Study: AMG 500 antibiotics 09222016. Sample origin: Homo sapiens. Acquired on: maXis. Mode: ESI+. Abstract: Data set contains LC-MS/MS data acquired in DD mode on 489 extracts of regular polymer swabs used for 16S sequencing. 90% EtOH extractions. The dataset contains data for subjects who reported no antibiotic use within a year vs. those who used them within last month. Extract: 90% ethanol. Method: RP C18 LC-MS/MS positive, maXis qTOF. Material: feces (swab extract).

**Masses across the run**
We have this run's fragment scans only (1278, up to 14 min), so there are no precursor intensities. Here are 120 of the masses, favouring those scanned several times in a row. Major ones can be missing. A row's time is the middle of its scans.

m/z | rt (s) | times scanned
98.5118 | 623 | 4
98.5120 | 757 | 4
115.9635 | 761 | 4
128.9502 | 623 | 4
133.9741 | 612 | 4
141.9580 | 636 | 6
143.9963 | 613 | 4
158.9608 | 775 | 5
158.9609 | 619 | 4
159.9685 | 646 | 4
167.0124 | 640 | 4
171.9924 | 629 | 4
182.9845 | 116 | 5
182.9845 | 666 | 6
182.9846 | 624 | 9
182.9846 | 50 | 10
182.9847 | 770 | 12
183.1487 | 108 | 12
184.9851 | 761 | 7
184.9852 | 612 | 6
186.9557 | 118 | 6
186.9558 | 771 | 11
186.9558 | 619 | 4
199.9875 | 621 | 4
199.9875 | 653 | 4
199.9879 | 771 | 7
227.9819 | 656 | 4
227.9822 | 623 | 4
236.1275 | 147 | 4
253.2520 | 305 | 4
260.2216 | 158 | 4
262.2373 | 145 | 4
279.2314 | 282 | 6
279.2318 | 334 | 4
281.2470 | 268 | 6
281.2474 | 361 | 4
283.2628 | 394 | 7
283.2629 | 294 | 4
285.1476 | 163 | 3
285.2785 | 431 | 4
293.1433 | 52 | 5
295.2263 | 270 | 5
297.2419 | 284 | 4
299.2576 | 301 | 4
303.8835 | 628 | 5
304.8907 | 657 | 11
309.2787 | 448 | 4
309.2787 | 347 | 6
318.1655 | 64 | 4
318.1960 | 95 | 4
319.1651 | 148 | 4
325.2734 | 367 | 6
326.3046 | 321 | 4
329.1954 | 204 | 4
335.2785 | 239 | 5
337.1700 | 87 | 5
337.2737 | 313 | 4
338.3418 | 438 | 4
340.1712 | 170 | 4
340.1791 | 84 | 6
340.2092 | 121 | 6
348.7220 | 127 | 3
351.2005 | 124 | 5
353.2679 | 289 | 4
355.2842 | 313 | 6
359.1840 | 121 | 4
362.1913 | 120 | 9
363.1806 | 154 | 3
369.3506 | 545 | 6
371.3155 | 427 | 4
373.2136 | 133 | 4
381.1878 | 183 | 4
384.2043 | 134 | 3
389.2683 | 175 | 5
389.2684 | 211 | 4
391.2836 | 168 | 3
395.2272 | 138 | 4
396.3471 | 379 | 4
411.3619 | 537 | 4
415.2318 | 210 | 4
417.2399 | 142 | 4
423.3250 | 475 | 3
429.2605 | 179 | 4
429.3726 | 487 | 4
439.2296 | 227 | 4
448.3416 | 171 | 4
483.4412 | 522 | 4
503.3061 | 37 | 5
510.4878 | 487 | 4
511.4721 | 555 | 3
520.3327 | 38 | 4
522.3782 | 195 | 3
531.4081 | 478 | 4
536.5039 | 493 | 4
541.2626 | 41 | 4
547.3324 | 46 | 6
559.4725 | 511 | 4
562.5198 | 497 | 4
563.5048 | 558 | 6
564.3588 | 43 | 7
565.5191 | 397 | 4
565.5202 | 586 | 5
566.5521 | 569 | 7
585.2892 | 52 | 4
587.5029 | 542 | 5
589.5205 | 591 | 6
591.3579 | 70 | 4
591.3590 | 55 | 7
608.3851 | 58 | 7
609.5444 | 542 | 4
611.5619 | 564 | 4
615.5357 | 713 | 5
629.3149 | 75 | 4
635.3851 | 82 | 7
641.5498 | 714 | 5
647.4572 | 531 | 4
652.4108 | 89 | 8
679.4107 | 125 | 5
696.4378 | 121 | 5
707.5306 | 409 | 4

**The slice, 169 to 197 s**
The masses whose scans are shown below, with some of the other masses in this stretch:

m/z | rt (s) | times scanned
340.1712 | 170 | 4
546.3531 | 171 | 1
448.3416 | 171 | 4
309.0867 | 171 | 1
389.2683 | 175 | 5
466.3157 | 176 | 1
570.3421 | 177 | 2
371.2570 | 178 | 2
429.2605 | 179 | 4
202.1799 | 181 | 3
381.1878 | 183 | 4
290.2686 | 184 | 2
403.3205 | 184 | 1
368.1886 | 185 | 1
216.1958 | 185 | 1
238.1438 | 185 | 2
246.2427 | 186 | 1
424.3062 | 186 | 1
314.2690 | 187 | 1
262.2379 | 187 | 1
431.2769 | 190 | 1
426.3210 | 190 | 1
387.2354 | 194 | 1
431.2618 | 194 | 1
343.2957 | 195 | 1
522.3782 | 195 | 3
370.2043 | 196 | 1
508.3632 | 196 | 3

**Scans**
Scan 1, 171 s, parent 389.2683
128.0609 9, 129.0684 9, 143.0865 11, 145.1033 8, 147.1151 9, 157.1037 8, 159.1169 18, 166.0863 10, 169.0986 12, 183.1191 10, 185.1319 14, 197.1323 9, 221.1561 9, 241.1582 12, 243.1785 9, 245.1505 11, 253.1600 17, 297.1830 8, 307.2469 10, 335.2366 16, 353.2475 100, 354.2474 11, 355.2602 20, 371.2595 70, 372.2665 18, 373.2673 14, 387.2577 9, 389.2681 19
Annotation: Fragment formulas: 353.2475 C24H33O2+, 335.2366 C24H31O+, 159.1169 C12H15+. Ion C24H37O4+, likely [M+H]+ of C24H36O4; structure open.

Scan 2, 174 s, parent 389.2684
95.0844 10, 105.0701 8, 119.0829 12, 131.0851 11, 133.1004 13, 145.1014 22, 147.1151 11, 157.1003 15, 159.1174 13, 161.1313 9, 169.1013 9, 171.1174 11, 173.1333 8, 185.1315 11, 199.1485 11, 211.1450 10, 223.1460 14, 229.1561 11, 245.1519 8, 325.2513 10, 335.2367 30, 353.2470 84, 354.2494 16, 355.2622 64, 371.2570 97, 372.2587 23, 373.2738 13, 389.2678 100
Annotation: Fragment formulas: 371.2570 C24H35O3+, 353.2470 C24H33O2+, 335.2367 C24H31O+. The ion is C24H37O4+. Estimated probability 1.00. Class: Steroids and steroid derivatives.

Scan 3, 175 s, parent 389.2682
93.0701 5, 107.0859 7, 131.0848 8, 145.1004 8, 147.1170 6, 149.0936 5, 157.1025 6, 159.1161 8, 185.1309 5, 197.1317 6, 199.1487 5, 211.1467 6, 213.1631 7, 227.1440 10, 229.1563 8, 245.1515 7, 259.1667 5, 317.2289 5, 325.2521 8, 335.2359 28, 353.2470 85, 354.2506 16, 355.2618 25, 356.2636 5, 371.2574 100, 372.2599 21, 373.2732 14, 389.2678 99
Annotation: Assigned ions: 371.2574 C24H35O3+, 353.2470 C24H33O2+, 335.2359 C24H31O+, 131.0848 C10H11+. The ion is C24H37O4+. Estimated probability 1.00. Class: Steroids and steroid derivatives.

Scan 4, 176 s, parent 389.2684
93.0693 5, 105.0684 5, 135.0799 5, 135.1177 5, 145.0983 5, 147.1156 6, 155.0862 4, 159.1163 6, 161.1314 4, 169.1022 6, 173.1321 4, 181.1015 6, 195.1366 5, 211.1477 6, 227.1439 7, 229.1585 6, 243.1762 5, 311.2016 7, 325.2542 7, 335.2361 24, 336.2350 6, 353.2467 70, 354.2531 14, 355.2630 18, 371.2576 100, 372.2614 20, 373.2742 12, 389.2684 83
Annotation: Assigned ions: 371.2576 C24H35O3+, 353.2467 C24H33O2+, 335.2361 C24H31O+. The ion is C24H37O4+. Estimated probability 1.00. Class: Steroids and steroid derivatives.

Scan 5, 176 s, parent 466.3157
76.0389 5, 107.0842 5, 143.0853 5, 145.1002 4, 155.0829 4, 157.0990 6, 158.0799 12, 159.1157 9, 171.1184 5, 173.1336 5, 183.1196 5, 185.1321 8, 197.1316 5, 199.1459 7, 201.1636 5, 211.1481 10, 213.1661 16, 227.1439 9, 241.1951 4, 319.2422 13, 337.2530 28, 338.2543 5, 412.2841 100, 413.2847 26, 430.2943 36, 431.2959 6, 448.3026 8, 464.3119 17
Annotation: Peaks explained: 430.2943 C26H40NO4+, 412.2841 C26H38NO3+, 337.2530 C24H33O+, 319.2422 C24H31+. Likely glycocholic acid, CC(CCC(=O)NCC(=O)O)C1CCC2C3C(O)CC4CC(O)CCC4(C)C3CC(O)C12C (C26H43NO6, [M+H]+). Estimated probability 0.88. Class: Steroids and steroid derivatives.
Candidates for C26H43NO6 [M+H]+, with the chance of each: glycocholic acid, CC(CCC(=O)NCC(=O)O)C1CCC2C3C(O)CC4CC(O)CCC4(C)C3CC(O)C12C (88%); other (12%)

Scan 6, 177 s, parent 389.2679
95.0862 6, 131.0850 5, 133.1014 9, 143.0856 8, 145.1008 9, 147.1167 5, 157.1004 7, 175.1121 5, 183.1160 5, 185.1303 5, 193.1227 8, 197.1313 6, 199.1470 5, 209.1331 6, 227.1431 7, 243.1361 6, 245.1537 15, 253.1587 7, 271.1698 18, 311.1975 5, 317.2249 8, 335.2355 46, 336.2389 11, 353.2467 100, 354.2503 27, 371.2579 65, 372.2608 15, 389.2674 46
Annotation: Fragment formulas: 371.2579 C24H35O3+, 353.2467 C24H33O2+. The ion is C24H37O4+. Estimated probability 1.00. Class: Steroids and steroid derivatives.

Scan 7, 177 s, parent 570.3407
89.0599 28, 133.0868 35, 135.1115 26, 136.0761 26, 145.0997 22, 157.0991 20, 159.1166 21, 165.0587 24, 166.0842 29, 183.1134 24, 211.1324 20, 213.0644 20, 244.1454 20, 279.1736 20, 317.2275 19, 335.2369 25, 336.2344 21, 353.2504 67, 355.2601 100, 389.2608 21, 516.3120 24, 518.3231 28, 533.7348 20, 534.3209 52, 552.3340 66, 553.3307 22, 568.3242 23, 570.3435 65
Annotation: Fragment formulas: 534.3209 C33H44NO5+, 353.2504 C17H37O7+, 335.2369 C24H31O+, 159.1166 C12H15+, 145.0997 C11H13+, 136.0761 C8H10NO+. Ion formula probably C33H48NO7+.

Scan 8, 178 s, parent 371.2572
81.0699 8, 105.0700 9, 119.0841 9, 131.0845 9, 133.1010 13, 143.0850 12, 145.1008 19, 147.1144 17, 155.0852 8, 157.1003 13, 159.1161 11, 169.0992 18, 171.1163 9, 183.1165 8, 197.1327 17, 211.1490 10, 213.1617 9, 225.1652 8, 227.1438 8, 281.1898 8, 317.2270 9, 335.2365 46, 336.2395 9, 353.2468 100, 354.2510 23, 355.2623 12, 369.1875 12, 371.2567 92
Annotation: Elutes with scan 1, and the two masses fit one molecule, C24H36O4, as [M+H]+ there and [M+H-H2O]+ here. That would make the ion C24H35O3+.

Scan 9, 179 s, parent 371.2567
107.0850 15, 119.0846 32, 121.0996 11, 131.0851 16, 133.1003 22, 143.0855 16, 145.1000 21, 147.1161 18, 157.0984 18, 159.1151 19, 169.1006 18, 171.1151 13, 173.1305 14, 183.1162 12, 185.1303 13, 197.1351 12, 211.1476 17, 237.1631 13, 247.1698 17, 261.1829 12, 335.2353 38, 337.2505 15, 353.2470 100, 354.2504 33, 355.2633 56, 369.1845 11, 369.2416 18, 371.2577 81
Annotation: Comes out with scan 1, and together they fit one molecule, C24H36O4, as [M+H]+ there and [M+H-H2O]+ here. That would make the ion C24H35O3+.

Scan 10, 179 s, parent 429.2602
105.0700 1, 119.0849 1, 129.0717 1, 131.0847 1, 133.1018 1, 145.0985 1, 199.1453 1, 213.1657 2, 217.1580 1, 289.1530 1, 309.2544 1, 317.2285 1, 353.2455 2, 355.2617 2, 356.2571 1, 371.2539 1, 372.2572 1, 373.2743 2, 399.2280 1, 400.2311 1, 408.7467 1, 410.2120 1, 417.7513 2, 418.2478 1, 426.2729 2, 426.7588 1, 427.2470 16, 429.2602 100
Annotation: Fragments: 355.2617 C24H35O2+, 119.0849 C9H11+. The ion is C24H38NaO5+.

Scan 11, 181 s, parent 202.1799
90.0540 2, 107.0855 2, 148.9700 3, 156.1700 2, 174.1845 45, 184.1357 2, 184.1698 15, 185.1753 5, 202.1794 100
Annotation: Assigned product ions: 184.1698 C11H22NO+, 174.1845 C10H24NO+, 90.0540 C3H8NO2+. Ion C11H24NO2+, likely [M+H]+ of C11H23NO2; structure open. Estimated probability 0.95.
Candidates for C11H23NO2 [M+H]+, with the chance of each: CCCCCCCCN(C=O)CCO (in silico) (18%); other (82%)

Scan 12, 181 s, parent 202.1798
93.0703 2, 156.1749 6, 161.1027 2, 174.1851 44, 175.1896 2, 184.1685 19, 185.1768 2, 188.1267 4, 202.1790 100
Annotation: Fragments: 184.1685 C11H22NO+, 174.1851 C10H24NO+, 156.1749 C10H22N+, 93.0703 C7H9+. Ion C11H24NO2+, likely [M+H]+ of C11H23NO2; structure open. Estimated probability 0.96.
Candidates for C11H23NO2 [M+H]+, with the chance of each: CCCCCCCCN(C=O)CCO (in silico) (18%); other (82%)

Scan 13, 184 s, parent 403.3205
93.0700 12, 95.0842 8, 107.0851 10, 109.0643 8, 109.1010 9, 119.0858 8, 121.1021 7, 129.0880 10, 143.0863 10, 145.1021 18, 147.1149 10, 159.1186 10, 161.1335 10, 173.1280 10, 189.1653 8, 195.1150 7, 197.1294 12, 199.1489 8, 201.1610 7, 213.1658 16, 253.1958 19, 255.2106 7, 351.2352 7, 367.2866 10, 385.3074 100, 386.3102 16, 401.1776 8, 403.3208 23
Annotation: Fragment formulas: 385.3074 C26H41O2+, 107.0851 C8H11+, 93.0700 C7H9+. The ion is C26H43O3+.

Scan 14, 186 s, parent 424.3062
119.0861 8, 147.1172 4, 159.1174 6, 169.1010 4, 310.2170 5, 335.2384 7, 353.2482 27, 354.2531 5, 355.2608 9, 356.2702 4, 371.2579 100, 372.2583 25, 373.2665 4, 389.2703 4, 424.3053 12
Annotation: Candidate ion formulas, none certain: C24H42NO5+, score 0.28.

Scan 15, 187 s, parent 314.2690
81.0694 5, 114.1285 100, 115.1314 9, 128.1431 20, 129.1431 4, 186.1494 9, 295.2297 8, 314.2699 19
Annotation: The ion is C18H36NO3+. This scan alone may not settle the call.

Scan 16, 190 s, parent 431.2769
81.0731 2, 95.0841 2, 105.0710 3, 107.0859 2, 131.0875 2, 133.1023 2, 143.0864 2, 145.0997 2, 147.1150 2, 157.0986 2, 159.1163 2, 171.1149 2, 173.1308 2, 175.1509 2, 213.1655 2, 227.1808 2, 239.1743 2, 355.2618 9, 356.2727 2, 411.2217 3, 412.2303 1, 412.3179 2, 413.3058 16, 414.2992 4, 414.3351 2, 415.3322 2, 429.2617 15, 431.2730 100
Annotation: Assigned product ions: 355.2618 C24H35O2+, 107.0859 C8H11+. Ion formula probably C24H40NaO5+.

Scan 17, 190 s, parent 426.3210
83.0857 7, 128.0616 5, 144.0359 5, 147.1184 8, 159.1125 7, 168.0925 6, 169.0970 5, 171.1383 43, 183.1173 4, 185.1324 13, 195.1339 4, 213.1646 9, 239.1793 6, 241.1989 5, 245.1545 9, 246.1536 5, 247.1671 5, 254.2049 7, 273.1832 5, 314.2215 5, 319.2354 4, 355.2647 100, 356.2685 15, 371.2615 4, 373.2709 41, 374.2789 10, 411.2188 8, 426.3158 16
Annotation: The ion is C24H44NO5+.

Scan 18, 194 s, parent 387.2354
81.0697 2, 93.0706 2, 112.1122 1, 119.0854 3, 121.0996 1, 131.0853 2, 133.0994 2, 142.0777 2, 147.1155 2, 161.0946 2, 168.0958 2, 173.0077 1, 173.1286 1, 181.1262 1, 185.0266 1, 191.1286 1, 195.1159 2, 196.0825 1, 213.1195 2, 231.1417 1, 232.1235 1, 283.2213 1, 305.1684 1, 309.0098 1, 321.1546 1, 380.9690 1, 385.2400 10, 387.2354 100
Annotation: Fragments with one fitting formula: 173.0077 C6H5O6+, 131.0853 C10H11+, 119.0854 C9H11+, 112.1122 C7H14N+, 81.0697 C6H9+.

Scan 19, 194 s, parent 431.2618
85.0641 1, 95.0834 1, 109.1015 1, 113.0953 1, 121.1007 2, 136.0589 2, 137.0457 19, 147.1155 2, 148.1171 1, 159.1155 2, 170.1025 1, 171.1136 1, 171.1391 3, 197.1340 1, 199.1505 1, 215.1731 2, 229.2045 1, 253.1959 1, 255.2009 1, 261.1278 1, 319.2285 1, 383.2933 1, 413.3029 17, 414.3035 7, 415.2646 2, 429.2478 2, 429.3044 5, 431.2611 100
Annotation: Fragments with one fitting formula: 170.1025 C6H12N5O+, 159.1155 C12H15+, 121.1007 C9H13+, 109.1015 C8H13+.

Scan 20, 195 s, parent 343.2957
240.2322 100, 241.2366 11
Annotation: The ion is C19H39N2O3+. Estimated probability 1.00. Class: Carboxylic acids and derivatives.

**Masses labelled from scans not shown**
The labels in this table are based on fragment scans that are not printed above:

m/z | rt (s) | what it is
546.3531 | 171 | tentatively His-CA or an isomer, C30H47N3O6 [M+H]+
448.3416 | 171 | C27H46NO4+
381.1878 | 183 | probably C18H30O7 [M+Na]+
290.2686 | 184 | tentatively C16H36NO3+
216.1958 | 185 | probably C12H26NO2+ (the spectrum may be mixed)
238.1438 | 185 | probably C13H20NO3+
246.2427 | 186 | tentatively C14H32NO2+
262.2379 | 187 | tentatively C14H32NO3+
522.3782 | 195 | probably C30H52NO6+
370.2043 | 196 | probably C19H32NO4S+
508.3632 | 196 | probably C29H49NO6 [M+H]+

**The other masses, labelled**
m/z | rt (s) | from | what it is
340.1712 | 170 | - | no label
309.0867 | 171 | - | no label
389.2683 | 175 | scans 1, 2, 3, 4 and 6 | probably C24H36O4 [M+H]+
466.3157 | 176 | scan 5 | likely glycocholic acid, C26H43NO6 [M+H]+
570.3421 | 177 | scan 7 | tentatively C33H48NO7+
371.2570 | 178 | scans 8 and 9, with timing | probably [M+H-H2O]+ of the molecule that gives 389.2683 (C24H36O4)
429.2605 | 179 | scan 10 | probably C24H38NaO5+
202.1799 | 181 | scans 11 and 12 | probably C11H23NO2 [M+H]+
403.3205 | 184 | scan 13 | probably C26H43O3+
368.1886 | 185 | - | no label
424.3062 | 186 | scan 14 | no label
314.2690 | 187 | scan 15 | probably C18H36NO3+
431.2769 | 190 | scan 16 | tentatively C24H40NaO5+
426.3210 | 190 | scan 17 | probably C24H44NO5+
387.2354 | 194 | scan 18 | no label
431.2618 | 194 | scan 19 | no label
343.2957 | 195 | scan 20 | C19H39N2O3+

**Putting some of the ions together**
- At 175 s, 2 masses probably come from one molecule, C24H36O4: 389.2683 [M+H]+ and 371.2570 [M+H-H2O]+.